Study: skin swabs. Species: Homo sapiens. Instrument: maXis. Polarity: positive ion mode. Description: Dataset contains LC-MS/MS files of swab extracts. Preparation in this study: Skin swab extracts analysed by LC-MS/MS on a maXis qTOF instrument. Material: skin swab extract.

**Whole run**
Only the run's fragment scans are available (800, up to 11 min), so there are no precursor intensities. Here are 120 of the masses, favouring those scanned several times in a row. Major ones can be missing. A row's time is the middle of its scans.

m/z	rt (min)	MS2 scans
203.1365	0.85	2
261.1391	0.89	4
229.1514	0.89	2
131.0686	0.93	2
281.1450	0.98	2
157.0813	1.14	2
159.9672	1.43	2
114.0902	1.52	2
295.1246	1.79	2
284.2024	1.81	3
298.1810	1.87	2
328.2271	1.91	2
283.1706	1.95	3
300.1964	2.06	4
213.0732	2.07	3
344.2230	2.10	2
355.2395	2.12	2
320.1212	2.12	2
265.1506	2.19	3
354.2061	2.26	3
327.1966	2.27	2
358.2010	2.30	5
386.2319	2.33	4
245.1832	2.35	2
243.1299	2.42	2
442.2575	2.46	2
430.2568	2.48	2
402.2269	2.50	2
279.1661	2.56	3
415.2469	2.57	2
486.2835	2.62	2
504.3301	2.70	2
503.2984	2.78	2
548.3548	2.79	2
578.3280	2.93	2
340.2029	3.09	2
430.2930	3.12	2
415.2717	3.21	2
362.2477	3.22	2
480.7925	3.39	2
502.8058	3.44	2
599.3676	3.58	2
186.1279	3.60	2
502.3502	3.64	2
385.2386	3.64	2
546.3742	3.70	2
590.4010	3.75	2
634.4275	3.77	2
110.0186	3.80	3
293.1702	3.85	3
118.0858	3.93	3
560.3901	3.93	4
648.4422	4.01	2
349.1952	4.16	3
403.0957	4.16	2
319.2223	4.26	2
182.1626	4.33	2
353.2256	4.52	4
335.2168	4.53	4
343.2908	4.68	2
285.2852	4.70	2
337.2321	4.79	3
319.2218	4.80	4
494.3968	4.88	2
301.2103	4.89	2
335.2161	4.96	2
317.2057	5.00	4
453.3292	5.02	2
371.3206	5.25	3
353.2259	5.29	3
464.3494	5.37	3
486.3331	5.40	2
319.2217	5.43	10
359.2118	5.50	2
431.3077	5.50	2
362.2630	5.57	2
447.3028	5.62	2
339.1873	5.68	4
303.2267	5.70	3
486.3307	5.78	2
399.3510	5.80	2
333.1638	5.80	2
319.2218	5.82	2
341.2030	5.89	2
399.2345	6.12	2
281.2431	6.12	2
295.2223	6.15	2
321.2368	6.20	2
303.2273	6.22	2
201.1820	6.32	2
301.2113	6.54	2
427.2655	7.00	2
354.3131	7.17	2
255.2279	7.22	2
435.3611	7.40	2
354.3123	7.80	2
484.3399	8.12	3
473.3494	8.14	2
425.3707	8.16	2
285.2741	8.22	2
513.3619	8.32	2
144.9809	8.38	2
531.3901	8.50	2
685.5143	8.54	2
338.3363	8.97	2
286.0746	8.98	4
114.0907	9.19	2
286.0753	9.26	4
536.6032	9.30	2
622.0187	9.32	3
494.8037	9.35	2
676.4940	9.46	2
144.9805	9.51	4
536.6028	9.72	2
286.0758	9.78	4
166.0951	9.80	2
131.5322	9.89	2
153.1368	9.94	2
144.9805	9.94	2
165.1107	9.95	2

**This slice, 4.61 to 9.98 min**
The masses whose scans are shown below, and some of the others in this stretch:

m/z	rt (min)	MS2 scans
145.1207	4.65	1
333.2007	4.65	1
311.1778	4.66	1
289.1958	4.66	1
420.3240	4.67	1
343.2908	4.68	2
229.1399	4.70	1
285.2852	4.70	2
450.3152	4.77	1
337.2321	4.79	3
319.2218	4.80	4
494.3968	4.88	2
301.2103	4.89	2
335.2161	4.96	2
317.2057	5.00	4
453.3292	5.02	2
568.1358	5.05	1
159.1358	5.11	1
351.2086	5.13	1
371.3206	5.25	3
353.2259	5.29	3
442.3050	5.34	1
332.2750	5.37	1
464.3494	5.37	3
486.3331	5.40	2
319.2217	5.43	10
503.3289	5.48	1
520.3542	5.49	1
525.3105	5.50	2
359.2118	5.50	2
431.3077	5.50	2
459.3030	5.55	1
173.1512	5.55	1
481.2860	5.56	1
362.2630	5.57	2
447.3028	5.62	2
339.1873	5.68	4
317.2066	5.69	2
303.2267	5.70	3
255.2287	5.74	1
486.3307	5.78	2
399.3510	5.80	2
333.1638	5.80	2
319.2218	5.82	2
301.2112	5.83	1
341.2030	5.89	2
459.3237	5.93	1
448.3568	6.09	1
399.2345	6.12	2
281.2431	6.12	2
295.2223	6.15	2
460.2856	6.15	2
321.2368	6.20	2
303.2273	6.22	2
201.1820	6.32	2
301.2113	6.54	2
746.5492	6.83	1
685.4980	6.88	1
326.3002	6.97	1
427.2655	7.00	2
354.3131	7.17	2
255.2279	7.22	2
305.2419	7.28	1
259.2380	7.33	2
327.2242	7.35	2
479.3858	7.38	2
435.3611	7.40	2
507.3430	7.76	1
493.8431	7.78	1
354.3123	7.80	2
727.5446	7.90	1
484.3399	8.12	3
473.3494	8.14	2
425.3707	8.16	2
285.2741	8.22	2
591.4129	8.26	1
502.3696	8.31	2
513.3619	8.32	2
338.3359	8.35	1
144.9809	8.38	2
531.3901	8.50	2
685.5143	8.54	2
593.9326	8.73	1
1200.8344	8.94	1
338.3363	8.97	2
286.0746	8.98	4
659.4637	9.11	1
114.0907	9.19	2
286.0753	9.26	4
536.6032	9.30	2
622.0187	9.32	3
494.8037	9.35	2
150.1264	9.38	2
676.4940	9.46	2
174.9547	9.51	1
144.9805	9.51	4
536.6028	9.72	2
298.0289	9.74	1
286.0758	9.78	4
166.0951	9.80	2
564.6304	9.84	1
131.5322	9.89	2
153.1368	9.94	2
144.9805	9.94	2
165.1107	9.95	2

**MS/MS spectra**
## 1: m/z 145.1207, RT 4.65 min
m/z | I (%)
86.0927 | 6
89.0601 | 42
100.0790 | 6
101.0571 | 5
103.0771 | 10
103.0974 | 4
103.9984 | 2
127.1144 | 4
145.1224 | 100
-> Tentative composition C8H17O2+. Confidence 0.62.
Assigned peaks: 145.1224 precursor; 103.0771 C5H11O2+ (C3H6 lost)
Candidates for C8H16O2 [M+H]+, with the chance of each: octanoate, CCCCCCCC(=O)O: 42%; Methyl heptanoate, CCCCCCC(=O)OC: 4%; not listed: 54%

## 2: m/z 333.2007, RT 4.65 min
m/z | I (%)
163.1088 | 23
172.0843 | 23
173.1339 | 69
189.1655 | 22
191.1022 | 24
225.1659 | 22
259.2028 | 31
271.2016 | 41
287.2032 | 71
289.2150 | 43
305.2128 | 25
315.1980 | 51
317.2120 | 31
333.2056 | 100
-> Mass differences fit C2H2O3 to 259.2028. No formula scored well. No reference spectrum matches.

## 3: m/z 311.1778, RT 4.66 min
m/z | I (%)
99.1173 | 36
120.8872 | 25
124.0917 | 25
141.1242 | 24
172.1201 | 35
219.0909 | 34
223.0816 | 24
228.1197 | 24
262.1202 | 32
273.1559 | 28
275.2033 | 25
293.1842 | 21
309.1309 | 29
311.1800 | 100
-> Mass differences fit HCl to 275.2033. By mass alone: 99.1173 C7H15+. No formula scored well. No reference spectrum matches.

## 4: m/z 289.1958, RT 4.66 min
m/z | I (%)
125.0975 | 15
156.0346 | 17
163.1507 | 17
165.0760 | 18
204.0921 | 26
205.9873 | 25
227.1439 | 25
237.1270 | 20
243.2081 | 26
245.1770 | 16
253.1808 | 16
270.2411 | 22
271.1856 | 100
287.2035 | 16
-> Mass differences fit H2O to 271.1856. By mass alone: 125.0975 C8H13O+. Formula candidates: C14H29N2O2S+, score 0.27. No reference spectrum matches.

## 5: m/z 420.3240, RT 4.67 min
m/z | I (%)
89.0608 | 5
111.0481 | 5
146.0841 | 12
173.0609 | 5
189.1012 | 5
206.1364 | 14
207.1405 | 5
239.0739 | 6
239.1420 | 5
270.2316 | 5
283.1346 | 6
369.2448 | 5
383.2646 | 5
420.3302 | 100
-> By mass alone: 89.0608 C4H9O2+. Often a marker: 89.0608 (polyethylene glycol unit); isomers are possible. No formula scored well. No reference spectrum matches.

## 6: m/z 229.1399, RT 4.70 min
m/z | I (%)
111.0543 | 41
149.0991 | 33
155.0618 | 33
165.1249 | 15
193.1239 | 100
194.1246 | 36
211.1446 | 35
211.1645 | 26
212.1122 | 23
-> Mass differences fit NH3 to 212.1122, CH2O2 + H2O to 165.1249. No formula scored well. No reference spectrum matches.

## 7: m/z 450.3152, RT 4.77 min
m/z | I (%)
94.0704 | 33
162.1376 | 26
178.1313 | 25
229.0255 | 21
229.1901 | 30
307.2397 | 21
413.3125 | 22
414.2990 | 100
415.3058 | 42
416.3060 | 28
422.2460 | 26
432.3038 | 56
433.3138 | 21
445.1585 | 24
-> Ion formula C26H44NO5+; adduct and structure open. A better scan would help confirm this. Some main peaks are unassigned, so the spectrum may be mixed.

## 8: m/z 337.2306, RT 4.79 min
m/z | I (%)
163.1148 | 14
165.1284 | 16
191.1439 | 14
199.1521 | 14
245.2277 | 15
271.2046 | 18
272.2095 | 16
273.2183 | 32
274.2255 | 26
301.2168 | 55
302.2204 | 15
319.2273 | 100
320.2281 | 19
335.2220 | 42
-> Tentative composition C20H31O4+. What was isolated is the M+2 isotope of that ion.

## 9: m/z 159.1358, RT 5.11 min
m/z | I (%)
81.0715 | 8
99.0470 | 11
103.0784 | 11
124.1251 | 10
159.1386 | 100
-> Tentative composition C9H19O2+. A better scan would help confirm this.

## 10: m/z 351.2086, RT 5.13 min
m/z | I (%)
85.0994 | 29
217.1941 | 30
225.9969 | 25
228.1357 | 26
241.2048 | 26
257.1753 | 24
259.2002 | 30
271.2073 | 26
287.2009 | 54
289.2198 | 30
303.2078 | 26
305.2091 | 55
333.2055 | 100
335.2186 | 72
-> Mass differences fit CH4S to 303.2078. By mass alone: 85.0994 C6H13+. No formula scored well. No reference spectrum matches.

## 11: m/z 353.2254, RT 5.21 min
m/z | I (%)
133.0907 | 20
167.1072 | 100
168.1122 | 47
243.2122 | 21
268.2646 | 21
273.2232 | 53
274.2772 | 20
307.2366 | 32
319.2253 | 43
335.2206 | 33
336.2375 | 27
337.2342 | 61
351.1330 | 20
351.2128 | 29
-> Tentative composition C20H31O5+. What was isolated is the M+2 isotope of that ion.

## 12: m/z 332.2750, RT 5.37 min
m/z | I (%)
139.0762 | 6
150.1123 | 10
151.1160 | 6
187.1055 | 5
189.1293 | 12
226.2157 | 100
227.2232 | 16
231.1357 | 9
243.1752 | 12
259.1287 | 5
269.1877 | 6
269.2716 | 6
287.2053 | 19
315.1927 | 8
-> Tentatively N-[2-[2-(2-hydroxyethoxy)ethoxy]ethyl]dodecanamide, CCCCCCCCCCCC(=O)NCCOCCOCCO or a related isomer (C18H37NO4, [M+H]+). A better scan would help confirm this. Confidence 0.60.
Assigned peaks: 226.2157 C14H28NO+; 150.1123 C6H16NO3+; 139.0762 C8H11O2+

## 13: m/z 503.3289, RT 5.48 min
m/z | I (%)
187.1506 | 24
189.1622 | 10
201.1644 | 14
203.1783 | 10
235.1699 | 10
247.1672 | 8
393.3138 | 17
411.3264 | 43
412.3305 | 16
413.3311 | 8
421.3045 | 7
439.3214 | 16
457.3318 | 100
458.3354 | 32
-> Formula candidates: C29H47N2O3S+, score 0.14. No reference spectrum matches.

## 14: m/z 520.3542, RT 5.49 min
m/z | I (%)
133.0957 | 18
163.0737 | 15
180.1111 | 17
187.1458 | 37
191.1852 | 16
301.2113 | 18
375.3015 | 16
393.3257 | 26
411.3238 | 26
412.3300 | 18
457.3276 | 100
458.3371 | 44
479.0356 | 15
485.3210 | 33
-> Mass differences fit H2O + NH3 to 485.3210. By mass alone: 133.0957 C5H13N2O2+. No formula scored well. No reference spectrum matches.

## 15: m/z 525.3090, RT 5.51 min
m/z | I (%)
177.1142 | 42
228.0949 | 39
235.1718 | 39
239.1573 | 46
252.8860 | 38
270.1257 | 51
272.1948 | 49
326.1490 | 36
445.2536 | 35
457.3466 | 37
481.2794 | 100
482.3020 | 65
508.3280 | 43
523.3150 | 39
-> Mass differences fit HNCO to 482.3020. No formula scored well. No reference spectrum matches.

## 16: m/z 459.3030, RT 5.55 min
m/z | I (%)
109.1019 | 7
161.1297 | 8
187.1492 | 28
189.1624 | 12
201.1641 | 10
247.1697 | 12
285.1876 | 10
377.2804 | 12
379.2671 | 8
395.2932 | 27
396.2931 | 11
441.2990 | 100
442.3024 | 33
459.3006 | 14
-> By mass alone: 109.1019 C8H13+. No formula scored well. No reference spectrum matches.

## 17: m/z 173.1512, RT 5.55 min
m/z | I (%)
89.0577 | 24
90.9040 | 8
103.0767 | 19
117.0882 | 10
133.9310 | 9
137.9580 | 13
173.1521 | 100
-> C10H21O2+; most likely C10H20O2 as [M+H]+. No structure assigned. Confidence 0.90. Likely class: Fatty Acyls. A better scan would help confirm this.
Assigned peaks: 173.1521 precursor; 103.0767 C5H11O2+ (C5H10 lost)

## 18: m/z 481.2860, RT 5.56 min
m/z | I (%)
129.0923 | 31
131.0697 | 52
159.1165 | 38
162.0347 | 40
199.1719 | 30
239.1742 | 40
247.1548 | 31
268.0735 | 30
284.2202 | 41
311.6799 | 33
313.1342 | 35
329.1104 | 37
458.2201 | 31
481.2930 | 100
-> Tentative composition C28H42NaO5+. Another ion of the same compound would help confirm this. Some main peaks are unassigned, so the spectrum may be mixed.

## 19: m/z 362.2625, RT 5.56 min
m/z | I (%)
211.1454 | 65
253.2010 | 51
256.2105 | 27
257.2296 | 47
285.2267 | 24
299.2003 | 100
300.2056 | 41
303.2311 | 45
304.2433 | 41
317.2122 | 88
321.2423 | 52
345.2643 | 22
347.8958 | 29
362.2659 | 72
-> No formula scored well. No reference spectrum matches.

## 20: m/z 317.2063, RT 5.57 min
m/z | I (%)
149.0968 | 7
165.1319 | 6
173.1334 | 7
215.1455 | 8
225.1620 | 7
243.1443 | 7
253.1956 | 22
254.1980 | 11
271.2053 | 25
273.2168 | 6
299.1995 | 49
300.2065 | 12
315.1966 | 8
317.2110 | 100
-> Tentative composition C18H30NaO3+. The call may need more than this one scan. Confidence 0.63.
Assigned peaks: 317.2110 precursor; 299.1995 C18H28NaO2+ (H2O lost); 273.2168 C17H30NaO+ (CO2 lost); 271.2053 C17H28NaO+ (CH2O2 lost); 173.1334 C13H17+; 149.0968 C10H13O+

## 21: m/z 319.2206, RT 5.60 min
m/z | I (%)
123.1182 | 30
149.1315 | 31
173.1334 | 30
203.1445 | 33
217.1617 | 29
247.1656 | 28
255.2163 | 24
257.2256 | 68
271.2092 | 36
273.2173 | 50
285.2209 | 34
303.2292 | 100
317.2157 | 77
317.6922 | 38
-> Mass differences fit CH2O2 to 273.2173. By mass alone: 123.1182 C9H15+. No formula scored well. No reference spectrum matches.

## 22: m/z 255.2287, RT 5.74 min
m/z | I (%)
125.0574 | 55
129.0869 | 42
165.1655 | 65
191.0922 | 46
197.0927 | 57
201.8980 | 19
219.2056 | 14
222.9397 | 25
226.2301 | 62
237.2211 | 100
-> Mass differences fit 2 H2O to 219.2056. Formula candidates: C16H31O2+, score 0.64. Under C16H31O2+: fragment formulas: 237.2211 C16H29O+, 165.1655 C12H21+. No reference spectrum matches.

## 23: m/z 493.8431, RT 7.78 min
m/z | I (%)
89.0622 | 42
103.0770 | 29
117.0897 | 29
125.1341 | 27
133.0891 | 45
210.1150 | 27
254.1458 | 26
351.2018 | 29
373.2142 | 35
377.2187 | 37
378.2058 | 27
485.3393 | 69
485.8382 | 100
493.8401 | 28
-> By mass alone: 125.1341 C9H17+, 103.0770 C5H11O2+. No formula scored well. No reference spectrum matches.

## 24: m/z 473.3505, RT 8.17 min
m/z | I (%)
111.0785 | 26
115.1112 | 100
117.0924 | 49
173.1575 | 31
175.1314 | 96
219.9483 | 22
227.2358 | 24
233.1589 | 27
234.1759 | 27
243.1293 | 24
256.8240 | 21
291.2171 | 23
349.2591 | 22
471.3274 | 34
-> By mass alone: 117.0924 C6H13O2+. No formula scored well. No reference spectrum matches.

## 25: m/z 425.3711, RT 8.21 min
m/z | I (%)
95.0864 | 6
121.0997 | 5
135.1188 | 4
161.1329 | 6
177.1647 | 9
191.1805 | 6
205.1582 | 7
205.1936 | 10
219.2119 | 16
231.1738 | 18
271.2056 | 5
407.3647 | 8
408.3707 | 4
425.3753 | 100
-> By mass alone: 95.0864 C7H11+. Formula candidates: C25H49N2O3+, score 0.26. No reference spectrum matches.

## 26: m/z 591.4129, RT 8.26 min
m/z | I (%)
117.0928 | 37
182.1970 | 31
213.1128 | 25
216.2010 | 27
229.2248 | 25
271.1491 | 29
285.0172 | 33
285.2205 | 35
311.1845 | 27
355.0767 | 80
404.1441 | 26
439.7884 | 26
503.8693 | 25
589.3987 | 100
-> By mass alone: 117.0928 C6H13O2+. No formula scored well. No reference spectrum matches.

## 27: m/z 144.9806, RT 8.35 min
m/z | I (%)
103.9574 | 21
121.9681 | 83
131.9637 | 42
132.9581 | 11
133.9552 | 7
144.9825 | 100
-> Likely inorganic or metal-containing ion. Confidence 0.80.

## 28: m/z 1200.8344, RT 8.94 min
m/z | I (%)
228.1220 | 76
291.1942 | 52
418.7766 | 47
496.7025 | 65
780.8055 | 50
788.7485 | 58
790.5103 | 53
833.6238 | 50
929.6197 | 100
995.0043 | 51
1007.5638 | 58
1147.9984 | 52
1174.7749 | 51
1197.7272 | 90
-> Tentative composition C62H110N11O12+.

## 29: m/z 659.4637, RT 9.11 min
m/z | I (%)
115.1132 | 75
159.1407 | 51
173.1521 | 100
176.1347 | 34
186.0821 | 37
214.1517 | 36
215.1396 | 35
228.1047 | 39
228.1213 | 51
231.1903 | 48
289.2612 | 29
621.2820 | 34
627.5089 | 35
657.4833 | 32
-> By mass alone: 115.1132 C7H15O+. No formula scored well. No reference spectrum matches.

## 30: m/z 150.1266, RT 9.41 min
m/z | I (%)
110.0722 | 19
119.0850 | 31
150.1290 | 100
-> Tentative composition C10H16N+. A better scan would help confirm this. Confidence 0.90.
Assigned peaks: 150.1290 precursor; 119.0850 C9H11+ (CH5N lost)

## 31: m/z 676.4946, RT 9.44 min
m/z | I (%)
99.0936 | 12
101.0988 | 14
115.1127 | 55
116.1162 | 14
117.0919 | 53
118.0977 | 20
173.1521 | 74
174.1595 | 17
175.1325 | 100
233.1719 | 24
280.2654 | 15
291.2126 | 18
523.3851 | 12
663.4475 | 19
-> By mass alone: 174.1595 C8H20N3O+. No formula scored well. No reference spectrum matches.

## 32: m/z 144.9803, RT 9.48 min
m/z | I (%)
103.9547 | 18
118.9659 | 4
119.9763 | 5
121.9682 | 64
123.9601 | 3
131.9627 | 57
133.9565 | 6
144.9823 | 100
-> Reads as iron adduct ion (FeC3H7NO2+). A better scan would help confirm this. Confidence 0.93.

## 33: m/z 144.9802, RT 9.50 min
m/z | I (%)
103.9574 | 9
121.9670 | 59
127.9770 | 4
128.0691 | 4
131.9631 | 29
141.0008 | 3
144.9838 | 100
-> Likely inorganic or metal-containing ion. Confidence 0.80.

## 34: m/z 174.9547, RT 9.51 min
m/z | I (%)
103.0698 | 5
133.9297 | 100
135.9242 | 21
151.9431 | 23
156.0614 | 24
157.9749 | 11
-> Likely inorganic or metal-containing ion. Confidence 0.80.

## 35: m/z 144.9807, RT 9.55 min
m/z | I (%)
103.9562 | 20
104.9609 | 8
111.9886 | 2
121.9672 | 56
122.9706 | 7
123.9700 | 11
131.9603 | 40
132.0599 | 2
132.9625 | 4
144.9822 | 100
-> Likely inorganic or metal-containing ion. Confidence 0.80.

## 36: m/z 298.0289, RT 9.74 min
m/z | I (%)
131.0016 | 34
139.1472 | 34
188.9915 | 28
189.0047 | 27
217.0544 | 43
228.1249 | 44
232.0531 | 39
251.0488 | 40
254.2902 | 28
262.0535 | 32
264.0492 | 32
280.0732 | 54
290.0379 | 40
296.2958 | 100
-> Mass differences fit HCl to 262.0535. No formula scored well. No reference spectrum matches.

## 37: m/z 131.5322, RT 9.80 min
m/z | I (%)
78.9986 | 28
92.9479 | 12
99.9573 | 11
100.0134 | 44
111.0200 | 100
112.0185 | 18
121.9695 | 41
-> Likely inorganic or metal-containing ion. A better scan would help confirm this. Confidence 0.74.

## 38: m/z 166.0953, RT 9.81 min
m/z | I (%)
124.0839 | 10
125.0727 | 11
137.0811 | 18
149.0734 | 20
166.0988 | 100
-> Tentative composition C8H12N3O+. A better scan would help confirm this.

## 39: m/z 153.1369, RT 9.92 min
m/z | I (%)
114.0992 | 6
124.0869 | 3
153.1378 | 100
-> Tentative composition C9H17N2+. A better scan would help confirm this.

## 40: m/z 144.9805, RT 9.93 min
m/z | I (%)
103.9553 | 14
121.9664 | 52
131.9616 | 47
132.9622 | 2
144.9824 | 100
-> Likely inorganic or metal-containing ion. Confidence 0.80.

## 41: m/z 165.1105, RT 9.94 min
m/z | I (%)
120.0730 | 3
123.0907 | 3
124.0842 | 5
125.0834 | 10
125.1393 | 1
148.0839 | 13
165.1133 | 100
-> Mass differences fit NH3 to 148.0839. Formula candidates: C6H14N4Na+, score 0.10. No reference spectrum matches.

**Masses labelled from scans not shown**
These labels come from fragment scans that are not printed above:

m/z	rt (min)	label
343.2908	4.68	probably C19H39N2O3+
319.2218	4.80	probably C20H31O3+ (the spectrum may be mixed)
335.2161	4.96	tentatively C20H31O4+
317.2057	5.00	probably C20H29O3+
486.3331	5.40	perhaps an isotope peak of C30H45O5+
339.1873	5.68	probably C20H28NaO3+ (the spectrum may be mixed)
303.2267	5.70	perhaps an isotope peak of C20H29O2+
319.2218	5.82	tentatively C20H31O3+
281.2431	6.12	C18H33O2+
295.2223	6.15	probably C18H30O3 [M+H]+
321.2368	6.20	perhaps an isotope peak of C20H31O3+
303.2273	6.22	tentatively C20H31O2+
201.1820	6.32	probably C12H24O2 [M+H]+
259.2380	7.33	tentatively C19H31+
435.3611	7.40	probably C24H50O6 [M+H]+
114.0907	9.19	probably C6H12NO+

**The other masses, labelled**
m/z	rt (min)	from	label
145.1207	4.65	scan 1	tentatively C8H17O2+
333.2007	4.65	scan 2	unknown
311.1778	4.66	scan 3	unknown
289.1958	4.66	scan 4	unknown
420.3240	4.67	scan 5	unknown
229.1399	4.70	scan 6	unknown
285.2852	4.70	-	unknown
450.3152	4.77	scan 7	probably C26H44NO5+ (the spectrum may be mixed)
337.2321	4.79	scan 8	perhaps an isotope peak of C20H31O4+
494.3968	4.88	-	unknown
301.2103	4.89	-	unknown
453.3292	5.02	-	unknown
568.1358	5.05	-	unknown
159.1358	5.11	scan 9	tentatively C9H19O2+
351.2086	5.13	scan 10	unknown
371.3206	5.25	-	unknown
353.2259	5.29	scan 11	perhaps an isotope peak of C20H31O5+
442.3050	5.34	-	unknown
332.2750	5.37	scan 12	tentatively N-[2-[2-(2-hydroxyethoxy)ethoxy]ethyl]dodecanamide or an isomer, C18H37NO4 [M+H]+, usually a lab contaminant
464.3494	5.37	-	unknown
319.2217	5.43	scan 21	unknown
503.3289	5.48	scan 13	unknown
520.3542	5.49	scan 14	unknown
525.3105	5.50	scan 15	unknown
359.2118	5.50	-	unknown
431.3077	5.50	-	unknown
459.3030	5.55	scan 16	unknown
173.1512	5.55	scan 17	probably C10H20O2 [M+H]+
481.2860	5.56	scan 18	tentatively C28H42NaO5+ (the spectrum may be mixed)
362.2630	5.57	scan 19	unknown
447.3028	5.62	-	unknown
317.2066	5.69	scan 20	tentatively C18H30NaO3+
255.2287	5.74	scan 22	unknown
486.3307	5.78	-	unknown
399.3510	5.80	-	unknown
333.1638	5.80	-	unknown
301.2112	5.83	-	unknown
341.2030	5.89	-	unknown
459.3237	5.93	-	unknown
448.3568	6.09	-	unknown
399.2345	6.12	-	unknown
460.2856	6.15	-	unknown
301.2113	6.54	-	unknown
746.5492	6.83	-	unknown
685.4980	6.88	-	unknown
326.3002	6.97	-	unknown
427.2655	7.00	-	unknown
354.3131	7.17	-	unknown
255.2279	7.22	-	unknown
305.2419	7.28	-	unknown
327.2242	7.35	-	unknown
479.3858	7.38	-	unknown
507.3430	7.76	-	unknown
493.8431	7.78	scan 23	unknown
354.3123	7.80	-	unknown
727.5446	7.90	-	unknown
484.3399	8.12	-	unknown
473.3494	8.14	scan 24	unknown
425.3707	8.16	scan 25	unknown
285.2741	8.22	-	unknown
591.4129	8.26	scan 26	unknown
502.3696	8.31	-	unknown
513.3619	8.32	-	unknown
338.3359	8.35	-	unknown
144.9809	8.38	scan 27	probably an inorganic or metal-containing ion
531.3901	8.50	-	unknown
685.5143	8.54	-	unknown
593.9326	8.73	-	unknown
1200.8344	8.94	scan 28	tentatively C62H110N11O12+
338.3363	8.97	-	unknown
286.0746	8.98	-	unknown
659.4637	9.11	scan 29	unknown
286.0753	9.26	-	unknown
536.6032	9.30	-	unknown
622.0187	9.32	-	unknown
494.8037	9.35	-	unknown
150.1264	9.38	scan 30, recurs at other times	tentatively C10H16N+ (perhaps background, or a peak's tail)
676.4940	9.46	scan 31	unknown
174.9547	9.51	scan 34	probably an inorganic or metal-containing ion
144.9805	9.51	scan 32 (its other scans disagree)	probably an iron adduct ion
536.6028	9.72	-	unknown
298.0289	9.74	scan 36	unknown
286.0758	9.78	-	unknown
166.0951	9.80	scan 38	tentatively C8H12N3O+
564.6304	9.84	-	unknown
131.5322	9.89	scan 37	probably an inorganic or metal-containing ion
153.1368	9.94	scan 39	tentatively C9H17N2+
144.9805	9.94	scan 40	probably an inorganic or metal-containing ion
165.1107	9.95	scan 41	unknown